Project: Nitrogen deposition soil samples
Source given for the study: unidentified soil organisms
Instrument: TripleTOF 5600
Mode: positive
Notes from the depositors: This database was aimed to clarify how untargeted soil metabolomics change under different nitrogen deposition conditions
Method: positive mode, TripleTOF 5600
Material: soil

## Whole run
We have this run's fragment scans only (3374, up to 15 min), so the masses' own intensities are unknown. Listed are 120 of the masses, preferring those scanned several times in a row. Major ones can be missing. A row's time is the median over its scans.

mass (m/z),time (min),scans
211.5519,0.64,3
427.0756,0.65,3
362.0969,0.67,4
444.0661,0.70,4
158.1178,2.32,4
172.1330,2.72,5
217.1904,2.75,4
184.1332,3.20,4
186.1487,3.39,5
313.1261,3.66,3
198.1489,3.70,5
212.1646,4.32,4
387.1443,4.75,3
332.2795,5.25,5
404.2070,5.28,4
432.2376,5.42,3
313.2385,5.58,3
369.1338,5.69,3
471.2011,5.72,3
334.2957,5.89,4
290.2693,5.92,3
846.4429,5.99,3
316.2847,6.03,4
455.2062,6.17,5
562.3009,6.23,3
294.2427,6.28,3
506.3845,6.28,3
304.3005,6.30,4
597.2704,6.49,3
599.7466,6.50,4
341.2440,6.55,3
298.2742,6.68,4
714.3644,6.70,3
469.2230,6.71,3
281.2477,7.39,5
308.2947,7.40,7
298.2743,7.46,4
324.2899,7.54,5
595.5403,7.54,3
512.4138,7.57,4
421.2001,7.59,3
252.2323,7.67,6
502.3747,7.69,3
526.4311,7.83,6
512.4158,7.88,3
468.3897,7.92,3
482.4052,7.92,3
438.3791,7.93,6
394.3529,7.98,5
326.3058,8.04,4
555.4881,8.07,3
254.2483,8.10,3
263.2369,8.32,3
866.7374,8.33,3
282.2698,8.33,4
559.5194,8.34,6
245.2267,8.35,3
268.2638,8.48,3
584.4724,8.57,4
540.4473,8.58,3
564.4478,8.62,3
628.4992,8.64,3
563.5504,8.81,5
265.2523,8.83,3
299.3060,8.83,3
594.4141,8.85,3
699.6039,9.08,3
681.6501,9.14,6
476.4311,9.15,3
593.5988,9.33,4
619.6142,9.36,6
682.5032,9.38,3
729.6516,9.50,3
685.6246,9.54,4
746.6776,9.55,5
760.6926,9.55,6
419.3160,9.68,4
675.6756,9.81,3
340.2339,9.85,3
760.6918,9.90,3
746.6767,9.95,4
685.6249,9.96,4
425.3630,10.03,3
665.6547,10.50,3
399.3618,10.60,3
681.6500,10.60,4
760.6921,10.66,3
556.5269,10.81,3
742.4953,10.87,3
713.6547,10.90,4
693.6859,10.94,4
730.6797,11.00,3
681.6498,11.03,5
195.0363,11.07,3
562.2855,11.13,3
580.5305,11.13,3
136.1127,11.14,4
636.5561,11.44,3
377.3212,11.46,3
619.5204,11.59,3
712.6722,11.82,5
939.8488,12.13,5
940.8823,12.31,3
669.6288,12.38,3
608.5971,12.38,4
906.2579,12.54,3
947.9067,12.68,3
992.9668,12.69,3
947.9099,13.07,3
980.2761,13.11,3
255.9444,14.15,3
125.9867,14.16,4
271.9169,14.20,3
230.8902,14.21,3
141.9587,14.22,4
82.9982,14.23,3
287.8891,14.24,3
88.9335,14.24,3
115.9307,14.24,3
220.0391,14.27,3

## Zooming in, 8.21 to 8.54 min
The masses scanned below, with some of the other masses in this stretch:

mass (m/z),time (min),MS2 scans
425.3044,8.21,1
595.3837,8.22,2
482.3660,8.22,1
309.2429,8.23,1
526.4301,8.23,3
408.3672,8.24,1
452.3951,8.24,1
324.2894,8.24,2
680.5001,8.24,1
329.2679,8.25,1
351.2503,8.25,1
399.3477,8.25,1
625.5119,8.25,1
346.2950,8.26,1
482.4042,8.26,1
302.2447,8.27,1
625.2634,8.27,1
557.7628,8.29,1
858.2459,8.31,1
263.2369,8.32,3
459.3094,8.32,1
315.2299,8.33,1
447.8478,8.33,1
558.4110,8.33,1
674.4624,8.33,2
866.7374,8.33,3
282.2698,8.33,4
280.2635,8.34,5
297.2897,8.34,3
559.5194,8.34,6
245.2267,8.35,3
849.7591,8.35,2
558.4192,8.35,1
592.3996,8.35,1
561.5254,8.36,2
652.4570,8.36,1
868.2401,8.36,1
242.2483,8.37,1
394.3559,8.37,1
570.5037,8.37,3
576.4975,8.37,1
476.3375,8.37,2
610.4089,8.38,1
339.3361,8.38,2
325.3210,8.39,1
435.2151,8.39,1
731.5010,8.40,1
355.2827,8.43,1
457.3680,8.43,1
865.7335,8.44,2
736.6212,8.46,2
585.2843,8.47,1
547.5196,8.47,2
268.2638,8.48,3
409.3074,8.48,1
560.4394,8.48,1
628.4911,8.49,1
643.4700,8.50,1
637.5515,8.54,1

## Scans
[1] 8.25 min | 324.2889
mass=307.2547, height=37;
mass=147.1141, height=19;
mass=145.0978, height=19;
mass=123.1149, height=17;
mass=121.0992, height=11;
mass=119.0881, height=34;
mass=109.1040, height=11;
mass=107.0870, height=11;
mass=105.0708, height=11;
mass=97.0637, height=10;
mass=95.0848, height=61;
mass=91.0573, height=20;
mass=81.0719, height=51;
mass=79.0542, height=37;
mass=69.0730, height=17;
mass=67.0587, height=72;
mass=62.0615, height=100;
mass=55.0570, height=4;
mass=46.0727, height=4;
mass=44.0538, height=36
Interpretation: [M+H]+ of NAE 18:2, C20H37NO2 (rule-based lipid annotation).
Peaks: 62.0615 C2H8NO+; 79.0542 C6H7+; 95.0848 C7H11+; 97.0637 C6H9O+; 105.0708 C8H9+; 107.0870 C8H11+

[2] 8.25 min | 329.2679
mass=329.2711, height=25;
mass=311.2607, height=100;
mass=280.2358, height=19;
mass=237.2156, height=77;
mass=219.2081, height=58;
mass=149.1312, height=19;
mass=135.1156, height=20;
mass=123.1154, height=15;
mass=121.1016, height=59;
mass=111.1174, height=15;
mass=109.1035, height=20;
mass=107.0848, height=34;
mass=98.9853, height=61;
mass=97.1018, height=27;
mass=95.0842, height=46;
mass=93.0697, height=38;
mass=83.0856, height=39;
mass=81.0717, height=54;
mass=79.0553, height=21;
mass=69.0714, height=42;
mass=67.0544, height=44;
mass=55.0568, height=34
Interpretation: Likely formula C19H36O4 ([M+H]+, ion C19H37O4+). Class: Glycerolipids.
Peaks: 67.0544 C5H7+; 69.0714 C5H9+; 79.0553 C6H7+; 83.0856 C6H11+; 93.0697 C7H9+; 95.0842 C7H11+; 97.1018 C7H13+; 107.0848 C8H11+; 111.1174 C8H15+; 121.1016 C9H13+; 123.1154 C9H15+; 135.1156 C10H15+; 149.1312 C11H17+; 311.2607 C19H35O3+ (loss of H2O); 329.2711 precursor

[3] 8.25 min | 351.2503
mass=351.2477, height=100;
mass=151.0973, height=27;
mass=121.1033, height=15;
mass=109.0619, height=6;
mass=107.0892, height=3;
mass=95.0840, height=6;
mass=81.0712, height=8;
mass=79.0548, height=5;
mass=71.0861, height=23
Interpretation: Elutes with scan 2, and together they fit one molecule, C19H36O4, as [M+H]+ there and [M+Na]+ here. Probably MG 16:1, C19H36O4, as [M+Na]+. This ion alone may not settle the call.
Peaks: 71.0861 C5H11+; 79.0548 C6H7+; 81.0712 C6H9+; 109.0619 C5H10NaO+; 151.0973 C6H15O4+; 351.2477 precursor

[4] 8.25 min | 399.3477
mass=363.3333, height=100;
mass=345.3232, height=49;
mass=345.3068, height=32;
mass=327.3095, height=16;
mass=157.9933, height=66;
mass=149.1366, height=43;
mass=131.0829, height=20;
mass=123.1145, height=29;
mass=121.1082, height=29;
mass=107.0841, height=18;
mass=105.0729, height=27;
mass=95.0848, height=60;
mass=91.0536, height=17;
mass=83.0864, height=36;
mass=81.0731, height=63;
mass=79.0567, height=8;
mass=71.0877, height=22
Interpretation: Tentative composition C24H47O4+. A better scan would help confirm this.

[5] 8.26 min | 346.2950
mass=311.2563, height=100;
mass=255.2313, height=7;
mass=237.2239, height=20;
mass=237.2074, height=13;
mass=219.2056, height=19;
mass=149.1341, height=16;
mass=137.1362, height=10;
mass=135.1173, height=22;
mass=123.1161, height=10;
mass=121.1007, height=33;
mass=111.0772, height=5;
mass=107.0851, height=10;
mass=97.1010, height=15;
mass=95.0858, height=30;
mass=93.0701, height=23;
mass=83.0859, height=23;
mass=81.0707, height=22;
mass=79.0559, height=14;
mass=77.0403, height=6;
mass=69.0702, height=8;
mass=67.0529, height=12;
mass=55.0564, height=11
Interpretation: Comes out with scan 3, and the two masses fit one molecule, C19H36O4, as [M+Na]+ there and [M+NH4]+ here. That would make the ion C19H40NO4+.
Peaks: 67.0529 C5H7+; 69.0702 C5H9+; 81.0707 C6H9+; 83.0859 C6H11+; 93.0701 C7H9+; 95.0858 C7H11+; 97.1010 C7H13+; 107.0851 C8H11+; 121.1007 C9H13+; 123.1161 C9H15+; 135.1173 C10H15+; 149.1341 C11H17+; 255.2313 C16H31O2+ (loss of C3H9NO2); 311.2563 C19H35O3+ (loss of H2O + NH3)

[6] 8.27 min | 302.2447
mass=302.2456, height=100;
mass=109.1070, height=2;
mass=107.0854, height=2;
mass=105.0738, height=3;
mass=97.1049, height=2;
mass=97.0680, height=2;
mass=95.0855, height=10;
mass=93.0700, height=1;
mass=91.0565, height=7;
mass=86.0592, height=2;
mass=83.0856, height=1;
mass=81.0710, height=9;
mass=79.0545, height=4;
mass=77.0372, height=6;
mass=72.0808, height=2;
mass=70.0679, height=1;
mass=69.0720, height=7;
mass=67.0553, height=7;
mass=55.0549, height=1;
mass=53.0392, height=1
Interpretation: A weak lead: FA 18:2 amide, C18H33NO, [M+Na]+. This ion alone may not settle the call.
Peaks: 53.0392 C4H5+; 55.0549 C4H7+; 67.0553 C5H7+; 72.0808 C4H10N+; 79.0545 C6H7+; 81.0710 C6H9+; 83.0856 C6H11+; 86.0592 C4H8NO+; 93.0700 C7H9+; 95.0855 C7H11+; 107.0854 C8H11+; 302.2456 precursor

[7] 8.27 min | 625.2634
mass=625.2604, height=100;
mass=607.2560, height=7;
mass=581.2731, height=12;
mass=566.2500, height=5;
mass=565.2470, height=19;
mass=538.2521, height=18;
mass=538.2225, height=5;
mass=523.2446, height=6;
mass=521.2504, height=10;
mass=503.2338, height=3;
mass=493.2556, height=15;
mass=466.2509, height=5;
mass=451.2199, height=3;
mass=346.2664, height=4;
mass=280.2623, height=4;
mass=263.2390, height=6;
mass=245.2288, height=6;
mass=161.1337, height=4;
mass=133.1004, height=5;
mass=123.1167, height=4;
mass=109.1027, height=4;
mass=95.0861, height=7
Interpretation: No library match. Formula: undetermined. Losses from the precursor: H2O to 607.2560, CO2 to 581.2731. Low-mass fragments fit 109.1027 C8H13+, 95.0861 C7H11+.

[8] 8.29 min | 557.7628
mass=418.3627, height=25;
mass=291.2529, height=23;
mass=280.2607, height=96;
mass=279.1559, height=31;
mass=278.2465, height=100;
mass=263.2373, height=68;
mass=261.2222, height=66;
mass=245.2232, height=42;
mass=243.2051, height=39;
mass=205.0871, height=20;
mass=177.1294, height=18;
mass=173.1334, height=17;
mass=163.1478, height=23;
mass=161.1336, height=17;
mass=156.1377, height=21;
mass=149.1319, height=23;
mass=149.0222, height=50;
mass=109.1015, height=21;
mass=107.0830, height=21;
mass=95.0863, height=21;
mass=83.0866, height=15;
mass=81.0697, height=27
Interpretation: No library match. Formula: undetermined. Low-mass fragments fit 109.1015 C8H13+, 95.0863 C7H11+, 83.0866 C6H11+.

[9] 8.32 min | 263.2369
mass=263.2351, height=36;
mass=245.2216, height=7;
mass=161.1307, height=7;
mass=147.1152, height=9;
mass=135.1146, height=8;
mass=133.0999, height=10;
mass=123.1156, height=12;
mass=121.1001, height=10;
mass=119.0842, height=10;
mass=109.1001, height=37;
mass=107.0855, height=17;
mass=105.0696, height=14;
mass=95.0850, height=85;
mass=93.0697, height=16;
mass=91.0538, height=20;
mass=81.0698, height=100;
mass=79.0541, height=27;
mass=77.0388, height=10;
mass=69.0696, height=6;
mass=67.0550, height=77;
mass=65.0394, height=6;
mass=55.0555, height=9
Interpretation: Composition C18H31O+; not identified further. Class: Fatty Acyls.
Peaks: 55.0555 C4H7+; 65.0394 C5H5+; 67.0550 C5H7+; 69.0696 C5H9+; 77.0388 C6H5+; 79.0541 C6H7+; 81.0698 C6H9+; 91.0538 C7H7+; 93.0697 C7H9+; 95.0850 C7H11+; 105.0696 C8H9+; 107.0855 C8H11+; 109.1001 C8H13+; 119.0842 C9H11+; 121.1001 C9H13+; 123.1156 C9H15+; 133.0999 C10H13+; 263.2351 precursor

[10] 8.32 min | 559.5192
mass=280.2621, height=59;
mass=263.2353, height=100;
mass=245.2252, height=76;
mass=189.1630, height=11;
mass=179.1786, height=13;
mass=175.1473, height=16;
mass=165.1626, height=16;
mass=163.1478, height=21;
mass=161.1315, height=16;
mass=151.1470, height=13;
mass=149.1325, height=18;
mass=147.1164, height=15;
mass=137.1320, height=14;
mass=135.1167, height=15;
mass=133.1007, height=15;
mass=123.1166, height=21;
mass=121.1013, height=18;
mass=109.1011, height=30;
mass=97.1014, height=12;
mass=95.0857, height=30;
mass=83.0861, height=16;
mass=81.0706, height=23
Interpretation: Comes out with scan 6, and together they fit one molecule, C18H33NO, as [M+Na]+ there and [2M+H]+ here. So this ion is probably C36H67N2O2+.
Peaks: 81.0706 C6H9+; 83.0861 C6H11+; 95.0857 C7H11+; 97.1014 C7H13+; 109.1011 C8H13+; 121.1013 C9H13+; 123.1166 C9H15+; 133.1007 C10H13+; 135.1167 C10H15+; 137.1320 C10H17+; 147.1164 C11H15+; 149.1325 C11H17+; 151.1470 C11H19+; 161.1315 C12H17+; 163.1478 C12H19+; 165.1626 C12H21+; 175.1473 C13H19+; 179.1786 C13H23+; 189.1630 C14H21+; 245.2252 C18H29+; 263.2353 C18H31O+; 280.2621 C18H34NO+

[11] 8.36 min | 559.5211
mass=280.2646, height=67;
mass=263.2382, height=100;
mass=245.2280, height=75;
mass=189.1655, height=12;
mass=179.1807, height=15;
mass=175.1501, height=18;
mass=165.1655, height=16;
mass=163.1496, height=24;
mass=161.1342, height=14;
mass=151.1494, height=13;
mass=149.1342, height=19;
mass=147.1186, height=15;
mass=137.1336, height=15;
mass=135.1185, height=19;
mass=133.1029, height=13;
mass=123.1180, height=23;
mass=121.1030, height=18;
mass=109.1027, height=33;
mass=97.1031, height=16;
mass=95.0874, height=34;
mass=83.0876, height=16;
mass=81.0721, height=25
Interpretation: Comes out with scan 6, and together they fit one molecule, C18H33NO, as [M+Na]+ there and [2M+H]+ here. That would make the ion C36H67N2O2+.
Peaks: 109.1027 C8H13+; 123.1180 C9H15+; 137.1336 C10H17+; 151.1494 C11H19+; 161.1342 C12H17+; 163.1496 C12H19+; 165.1655 C12H21+; 179.1807 C13H23+; 189.1655 C14H21+; 245.2280 C18H29+; 263.2382 C18H31O+; 280.2646 C18H34NO+

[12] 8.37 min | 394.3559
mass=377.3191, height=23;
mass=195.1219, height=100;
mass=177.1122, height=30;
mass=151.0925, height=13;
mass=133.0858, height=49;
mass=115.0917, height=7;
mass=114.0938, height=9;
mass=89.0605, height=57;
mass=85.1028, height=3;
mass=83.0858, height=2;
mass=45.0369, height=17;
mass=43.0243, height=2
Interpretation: Likely formula C21H44O5 ([M+NH4]+, ion C21H48NO5+). Class: Organooxygen compounds.
Peaks: 195.1219 C8H19O5+
Candidates for C21H44O5 [M+NH4]+, with the chance of each: 2-[2-[2-(2-tridecoxyethoxy)ethoxy]ethoxy]ethanol, CCCCCCCCCCCCCOCCOCCOCCOCCO: 0.13; 2-[2-[2-(2-tridecan-7-yloxyethoxy)ethoxy]ethoxy]ethanol, CCCCCCC(CCCCCC)OCCOCCOCCOCCO: 0.06; CCCCCCCCCCCC(C)OCCOCCOCCOCCO (in silico): 0.04; something else: 0.77

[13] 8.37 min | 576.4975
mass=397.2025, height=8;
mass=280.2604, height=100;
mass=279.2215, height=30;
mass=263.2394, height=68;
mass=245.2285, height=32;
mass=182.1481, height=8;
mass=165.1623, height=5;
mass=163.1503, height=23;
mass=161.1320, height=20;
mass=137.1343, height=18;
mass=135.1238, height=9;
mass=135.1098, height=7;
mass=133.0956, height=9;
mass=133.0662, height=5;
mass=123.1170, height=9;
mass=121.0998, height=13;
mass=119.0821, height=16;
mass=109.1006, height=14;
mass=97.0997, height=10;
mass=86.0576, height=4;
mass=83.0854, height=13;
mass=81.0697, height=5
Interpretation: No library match. Formula: undetermined. Low-mass fragments fit 123.1170 C9H15+, 97.0997 C7H13+, 83.0854 C6H11+.

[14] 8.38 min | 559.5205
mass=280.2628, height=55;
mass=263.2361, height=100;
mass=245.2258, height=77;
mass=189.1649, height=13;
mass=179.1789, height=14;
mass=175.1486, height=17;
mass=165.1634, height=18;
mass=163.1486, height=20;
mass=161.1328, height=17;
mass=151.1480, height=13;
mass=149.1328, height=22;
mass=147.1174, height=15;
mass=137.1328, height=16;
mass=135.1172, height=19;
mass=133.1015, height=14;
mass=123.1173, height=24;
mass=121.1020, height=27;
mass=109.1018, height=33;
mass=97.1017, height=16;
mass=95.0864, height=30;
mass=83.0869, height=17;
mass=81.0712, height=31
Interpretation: Appears at about the same time as scan 6, and together they fit one molecule, C18H33NO, as [M+Na]+ there and [2M+H]+ here. The ion is then C36H67N2O2+.
Peaks: 81.0712 C6H9+; 83.0869 C6H11+; 95.0864 C7H11+; 97.1017 C7H13+; 109.1018 C8H13+; 121.1020 C9H13+; 123.1173 C9H15+; 133.1015 C10H13+; 135.1172 C10H15+; 137.1328 C10H17+; 147.1174 C11H15+; 149.1328 C11H17+; 151.1480 C11H19+; 161.1328 C12H17+; 163.1486 C12H19+; 165.1634 C12H21+; 175.1486 C13H19+; 179.1789 C13H23+; 189.1649 C14H21+; 245.2258 C18H29+; 263.2361 C18H31O+; 280.2628 C18H34NO+

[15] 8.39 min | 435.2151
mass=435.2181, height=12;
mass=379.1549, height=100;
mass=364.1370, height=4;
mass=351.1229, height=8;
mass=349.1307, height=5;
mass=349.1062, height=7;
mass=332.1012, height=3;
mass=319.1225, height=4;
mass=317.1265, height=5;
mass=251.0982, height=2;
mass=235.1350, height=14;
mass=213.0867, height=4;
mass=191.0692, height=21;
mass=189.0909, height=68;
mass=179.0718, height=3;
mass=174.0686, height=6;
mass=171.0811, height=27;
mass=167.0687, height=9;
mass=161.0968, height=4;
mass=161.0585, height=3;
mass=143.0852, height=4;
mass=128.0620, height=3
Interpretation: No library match. Formula: undetermined. Losses from the precursor: C4H8 to 379.1549.

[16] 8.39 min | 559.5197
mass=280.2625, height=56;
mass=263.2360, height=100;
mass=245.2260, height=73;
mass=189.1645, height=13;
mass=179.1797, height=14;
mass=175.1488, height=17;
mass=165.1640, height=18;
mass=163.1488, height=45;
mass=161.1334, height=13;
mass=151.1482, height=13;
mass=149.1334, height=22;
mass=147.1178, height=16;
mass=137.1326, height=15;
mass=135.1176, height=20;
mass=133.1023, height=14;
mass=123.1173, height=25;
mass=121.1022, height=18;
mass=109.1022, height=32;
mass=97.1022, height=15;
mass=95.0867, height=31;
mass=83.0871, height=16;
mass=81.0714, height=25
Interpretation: Elutes with scan 6, and together they fit one molecule, C18H33NO, as [M+Na]+ there and [2M+H]+ here. The ion is then C36H67N2O2+.
Peaks: 81.0714 C6H9+; 83.0871 C6H11+; 95.0867 C7H11+; 97.1022 C7H13+; 109.1022 C8H13+; 121.1022 C9H13+; 123.1173 C9H15+; 133.1023 C10H13+; 135.1176 C10H15+; 137.1326 C10H17+; 147.1178 C11H15+; 149.1334 C11H17+; 151.1482 C11H19+; 161.1334 C12H17+; 163.1488 C12H19+; 165.1640 C12H21+; 175.1488 C13H19+; 179.1797 C13H23+; 189.1645 C14H21+; 245.2260 C18H29+; 263.2360 C18H31O+; 280.2625 C18H34NO+

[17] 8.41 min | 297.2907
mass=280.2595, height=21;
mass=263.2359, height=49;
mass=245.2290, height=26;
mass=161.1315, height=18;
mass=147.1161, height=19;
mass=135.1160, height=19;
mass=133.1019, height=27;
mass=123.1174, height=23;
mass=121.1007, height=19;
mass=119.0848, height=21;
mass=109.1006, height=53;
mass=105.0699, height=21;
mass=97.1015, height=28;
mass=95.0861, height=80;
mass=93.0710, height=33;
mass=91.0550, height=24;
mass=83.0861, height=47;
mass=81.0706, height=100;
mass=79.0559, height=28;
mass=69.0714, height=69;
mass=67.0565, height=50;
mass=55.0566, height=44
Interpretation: Comes out with scan 6, and the two masses fit one molecule, C18H33NO, as [M+Na]+ there and [M+NH4]+ here. The ion is then C18H37N2O+.
Peaks: 69.0714 C5H9+; 81.0706 C6H9+; 83.0861 C6H11+; 91.0550 C7H7+; 93.0710 C7H9+; 95.0861 C7H11+; 97.1015 C7H13+; 105.0699 C8H9+; 109.1006 C8H13+; 119.0848 C9H11+; 121.1007 C9H13+; 123.1174 C9H15+; 133.1019 C10H13+; 135.1160 C10H15+; 147.1161 C11H15+; 161.1315 C12H17+

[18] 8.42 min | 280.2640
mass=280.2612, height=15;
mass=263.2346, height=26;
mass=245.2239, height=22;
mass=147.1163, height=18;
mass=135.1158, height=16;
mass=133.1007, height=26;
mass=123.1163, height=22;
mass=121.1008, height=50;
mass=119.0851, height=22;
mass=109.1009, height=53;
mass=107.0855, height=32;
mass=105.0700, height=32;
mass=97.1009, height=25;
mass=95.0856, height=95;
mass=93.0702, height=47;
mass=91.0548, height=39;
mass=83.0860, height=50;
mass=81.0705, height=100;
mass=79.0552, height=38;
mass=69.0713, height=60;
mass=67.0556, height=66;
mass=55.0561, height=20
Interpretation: Composition C18H34NO+; not identified further. Class: Fatty Acyls.
Peaks: 67.0556 C5H7+; 69.0713 C5H9+; 79.0552 C6H7+; 81.0705 C6H9+; 83.0860 C6H11+; 91.0548 C7H7+; 93.0702 C7H9+; 95.0856 C7H11+; 97.1009 C7H13+; 105.0700 C8H9+; 107.0855 C8H11+; 109.1009 C8H13+; 119.0851 C9H11+; 121.1008 C9H13+; 123.1163 C9H15+; 133.1007 C10H13+; 135.1158 C10H15+; 147.1163 C11H15+; 263.2346 C18H31O+ (loss of NH3); 280.2612 precursor

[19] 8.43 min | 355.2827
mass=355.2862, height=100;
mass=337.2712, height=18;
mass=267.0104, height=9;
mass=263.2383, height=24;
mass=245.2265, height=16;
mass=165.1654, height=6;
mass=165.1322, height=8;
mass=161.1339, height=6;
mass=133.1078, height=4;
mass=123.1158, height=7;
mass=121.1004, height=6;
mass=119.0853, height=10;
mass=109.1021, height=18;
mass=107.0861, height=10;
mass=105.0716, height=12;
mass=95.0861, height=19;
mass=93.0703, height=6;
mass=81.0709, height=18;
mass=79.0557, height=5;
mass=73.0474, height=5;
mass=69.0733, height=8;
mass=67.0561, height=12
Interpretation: [M+H]+ of C21H38O4. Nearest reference: MG 18:2; the fit is partial. Compound class: monoacylglycerol.
Peaks: 79.0557 C6H7+; 81.0709 C6H9+; 93.0703 C7H9+; 95.0861 C7H11+; 107.0861 C8H11+; 109.1021 C8H13+; 119.0853 C9H11+; 121.1004 C9H13+; 123.1158 C9H15+; 161.1339 C12H17+; 165.1654 C12H21+; 245.2265 C18H29+; 263.2383 C18H31O+ (loss of C3H8O3); 337.2712 C21H37O3+ (loss of H2O); 355.2862 precursor

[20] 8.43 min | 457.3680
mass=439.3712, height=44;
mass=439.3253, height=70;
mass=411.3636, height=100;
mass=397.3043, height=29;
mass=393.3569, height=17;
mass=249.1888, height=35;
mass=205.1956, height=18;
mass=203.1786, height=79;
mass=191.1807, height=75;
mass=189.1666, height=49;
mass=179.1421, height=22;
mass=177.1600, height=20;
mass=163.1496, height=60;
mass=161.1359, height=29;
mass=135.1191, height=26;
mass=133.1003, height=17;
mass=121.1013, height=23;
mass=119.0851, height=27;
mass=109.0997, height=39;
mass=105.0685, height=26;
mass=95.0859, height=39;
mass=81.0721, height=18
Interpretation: Likely formula C30H48O3 ([M+H]+, ion C30H49O3+). Class: Prenol lipids.
Peaks: 95.0859 C7H11+; 105.0685 C8H9+; 109.0997 C8H13+; 119.0851 C9H11+; 121.1013 C9H13+; 133.1003 C10H13+; 163.1496 C12H19+; 179.1421 C12H19O+; 191.1807 C14H23+; 203.1786 C15H23+; 205.1956 C15H25+; 411.3636 C29H47O+ (loss of CH2O2)

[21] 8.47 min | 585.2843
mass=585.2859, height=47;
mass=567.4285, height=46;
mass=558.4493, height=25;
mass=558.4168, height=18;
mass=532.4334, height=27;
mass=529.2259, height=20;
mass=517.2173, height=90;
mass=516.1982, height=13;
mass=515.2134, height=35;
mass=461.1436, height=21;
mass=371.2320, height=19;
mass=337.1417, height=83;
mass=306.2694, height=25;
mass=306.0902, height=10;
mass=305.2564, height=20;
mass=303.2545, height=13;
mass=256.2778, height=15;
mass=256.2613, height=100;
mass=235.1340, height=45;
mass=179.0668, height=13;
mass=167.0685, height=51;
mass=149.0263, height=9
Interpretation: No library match. Formula: undetermined.

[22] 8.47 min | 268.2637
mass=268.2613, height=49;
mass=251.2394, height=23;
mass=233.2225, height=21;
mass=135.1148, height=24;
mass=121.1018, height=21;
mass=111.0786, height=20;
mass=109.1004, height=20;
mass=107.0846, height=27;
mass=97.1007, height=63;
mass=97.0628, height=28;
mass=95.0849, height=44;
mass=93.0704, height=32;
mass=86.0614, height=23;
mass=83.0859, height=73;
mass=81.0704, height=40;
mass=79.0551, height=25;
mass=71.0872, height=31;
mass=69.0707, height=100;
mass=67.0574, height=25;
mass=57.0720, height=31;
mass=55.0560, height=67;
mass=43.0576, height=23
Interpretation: Composition C17H34NO+; not identified further. Class: Fatty Acyls.
Peaks: 69.0707 C5H9+; 79.0551 C6H7+; 81.0704 C6H9+; 83.0859 C6H11+; 86.0614 C4H8NO+; 93.0704 C7H9+; 95.0849 C7H11+; 97.1007 C7H13+; 107.0846 C8H11+; 109.1004 C8H13+; 121.1018 C9H13+; 251.2394 C17H31O+ (loss of NH3); 268.2613 precursor

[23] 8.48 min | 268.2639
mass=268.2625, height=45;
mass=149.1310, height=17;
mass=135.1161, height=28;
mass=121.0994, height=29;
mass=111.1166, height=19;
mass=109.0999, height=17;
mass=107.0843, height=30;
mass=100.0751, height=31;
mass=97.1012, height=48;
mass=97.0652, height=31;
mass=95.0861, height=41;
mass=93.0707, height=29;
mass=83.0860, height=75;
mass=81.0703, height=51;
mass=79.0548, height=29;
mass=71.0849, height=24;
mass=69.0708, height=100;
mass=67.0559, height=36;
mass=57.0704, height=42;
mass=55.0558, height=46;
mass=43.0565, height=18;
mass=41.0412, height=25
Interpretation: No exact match. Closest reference: FA 18:1 amide ([M+H]+ 282.2791), shifted by -14.0157 (-CH2). Formula C17H33NO, [M+H]+. Reads as one CH2 fewer (demethylated form or lower homolog). The formula is firmer than the structure.
Peaks: 55.0558 C4H7+; 57.0704 C4H9+; 67.0559 C5H7+; 69.0708 C5H9+; 71.0849 C5H11+; 79.0548 C6H7+; 81.0703 C6H9+; 83.0860 C6H11+; 93.0707 C7H9+; 95.0861 C7H11+; 97.0652 C6H9O+; 97.1012 C7H13+; 100.0751 C5H10NO+; 107.0843 C8H11+; 109.0999 C8H13+; 111.1166 C8H15+; 135.1161 C10H15+; 268.2625 precursor

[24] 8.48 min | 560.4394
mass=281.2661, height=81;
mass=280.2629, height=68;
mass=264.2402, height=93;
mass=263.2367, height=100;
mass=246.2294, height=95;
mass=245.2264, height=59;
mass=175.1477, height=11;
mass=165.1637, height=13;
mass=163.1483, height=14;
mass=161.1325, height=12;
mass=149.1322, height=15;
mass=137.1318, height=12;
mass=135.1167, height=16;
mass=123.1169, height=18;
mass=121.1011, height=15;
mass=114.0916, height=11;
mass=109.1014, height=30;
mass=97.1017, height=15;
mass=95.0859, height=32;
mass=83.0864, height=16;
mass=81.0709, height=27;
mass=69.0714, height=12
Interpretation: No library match. Formula: undetermined. Low-mass fragments fit 123.1169 C9H15+, 109.1014 C8H13+, 97.1017 C7H13+, 95.0859 C7H11+, 83.0864 C6H11+, 81.0709 C6H9+, 69.0714 C5H9+.

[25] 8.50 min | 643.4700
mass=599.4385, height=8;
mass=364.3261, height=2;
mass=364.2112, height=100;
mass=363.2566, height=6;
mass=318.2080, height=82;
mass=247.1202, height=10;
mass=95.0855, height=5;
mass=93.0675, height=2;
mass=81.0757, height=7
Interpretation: Tentative composition C34H68NaO9+. This ion alone may not settle the call.
Peaks: 95.0855 C7H11+; 247.1202 C11H19O6+

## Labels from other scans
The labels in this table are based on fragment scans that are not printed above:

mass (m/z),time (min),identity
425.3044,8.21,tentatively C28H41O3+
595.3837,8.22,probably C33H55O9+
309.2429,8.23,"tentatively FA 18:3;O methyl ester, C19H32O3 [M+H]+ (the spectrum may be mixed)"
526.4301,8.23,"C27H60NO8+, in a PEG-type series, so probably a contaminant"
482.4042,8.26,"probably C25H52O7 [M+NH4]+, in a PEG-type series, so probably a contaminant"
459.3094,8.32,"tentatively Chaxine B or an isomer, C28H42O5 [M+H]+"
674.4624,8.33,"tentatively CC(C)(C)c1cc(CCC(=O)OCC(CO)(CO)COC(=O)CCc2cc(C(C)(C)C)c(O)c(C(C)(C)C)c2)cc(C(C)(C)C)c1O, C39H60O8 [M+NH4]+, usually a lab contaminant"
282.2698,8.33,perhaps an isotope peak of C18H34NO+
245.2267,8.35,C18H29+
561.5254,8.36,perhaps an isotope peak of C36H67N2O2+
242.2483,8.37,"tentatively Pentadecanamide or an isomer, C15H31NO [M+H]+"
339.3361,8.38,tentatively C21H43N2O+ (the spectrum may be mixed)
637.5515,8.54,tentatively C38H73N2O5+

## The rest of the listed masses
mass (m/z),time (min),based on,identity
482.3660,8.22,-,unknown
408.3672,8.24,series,"likely an ethoxylated polymer, one of a series 44.026 Da apart in neutral mass"
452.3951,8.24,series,"likely an ethoxylated polymer, one of a series 44.026 Da apart in neutral mass"
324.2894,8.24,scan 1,"NAE 18:2, C20H37NO2 [M+H]+"
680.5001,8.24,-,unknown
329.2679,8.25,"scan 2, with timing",probably [M+H]+ of the molecule that gives 351.2503 (likely MG 16:1)
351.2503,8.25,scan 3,"likely MG 16:1, C19H36O4 [M+Na]+"
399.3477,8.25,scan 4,tentatively C24H47O4+
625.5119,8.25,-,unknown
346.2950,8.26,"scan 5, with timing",probably [M+NH4]+ of the molecule that gives 351.2503 (likely MG 16:1)
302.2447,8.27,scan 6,"tentatively FA 18:2 amide, C18H33NO [M+Na]+"
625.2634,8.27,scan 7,unknown
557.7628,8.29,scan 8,unknown
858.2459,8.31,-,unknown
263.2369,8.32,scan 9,C18H31O+
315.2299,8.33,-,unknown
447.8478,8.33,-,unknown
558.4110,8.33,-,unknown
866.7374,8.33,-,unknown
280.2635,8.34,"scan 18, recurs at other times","C18H34NO+ (perhaps background, or a peak's tail)"
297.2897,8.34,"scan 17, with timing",probably [M+NH4]+ of the molecule that gives 302.2447 (tentatively FA 18:2 amide)
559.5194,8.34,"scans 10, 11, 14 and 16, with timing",probably [2M+H]+ of the molecule that gives 302.2447 (tentatively FA 18:2 amide)
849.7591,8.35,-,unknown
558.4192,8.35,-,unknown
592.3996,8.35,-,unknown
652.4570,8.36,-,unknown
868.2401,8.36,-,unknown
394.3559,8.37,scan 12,"probably C21H44O5 [M+NH4]+, in a PEG-type series, so probably a contaminant"
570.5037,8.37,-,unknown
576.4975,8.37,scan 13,unknown
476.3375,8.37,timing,probably [M+NH4]+ of the molecule that gives 459.3094 (tentatively Chaxine B or an isomer)
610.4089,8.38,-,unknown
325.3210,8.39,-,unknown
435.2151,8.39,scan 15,unknown
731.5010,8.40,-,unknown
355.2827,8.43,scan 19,"tentatively MG 18:2 or an isomer, C21H38O4 [M+H]+"
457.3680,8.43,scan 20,probably C30H48O3 [M+H]+
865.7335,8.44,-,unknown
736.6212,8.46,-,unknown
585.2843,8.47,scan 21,unknown
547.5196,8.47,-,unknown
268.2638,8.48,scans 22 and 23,probably C17H33NO [M+H]+
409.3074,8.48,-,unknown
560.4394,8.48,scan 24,unknown
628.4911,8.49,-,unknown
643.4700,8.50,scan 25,tentatively C34H68NaO9+

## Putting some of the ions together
- At 8.25 min, 3 masses probably come from one molecule, likely MG 16:1 (C19H36O4): 351.2503 [M+Na]+, 329.2679 [M+H]+ and 346.2950 [M+NH4]+.
- At 8.27 min, 3 masses probably come from one molecule, tentatively FA 18:2 amide (C18H33NO): 302.2447 [M+Na]+, 297.2897 [M+NH4]+ and 559.5194 [2M+H]+.
- At 8.32 min, 2 masses probably come from one molecule, tentatively Chaxine B or an isomer (C28H42O5): 459.3094 [M+H]+ and 476.3375 [M+NH4]+.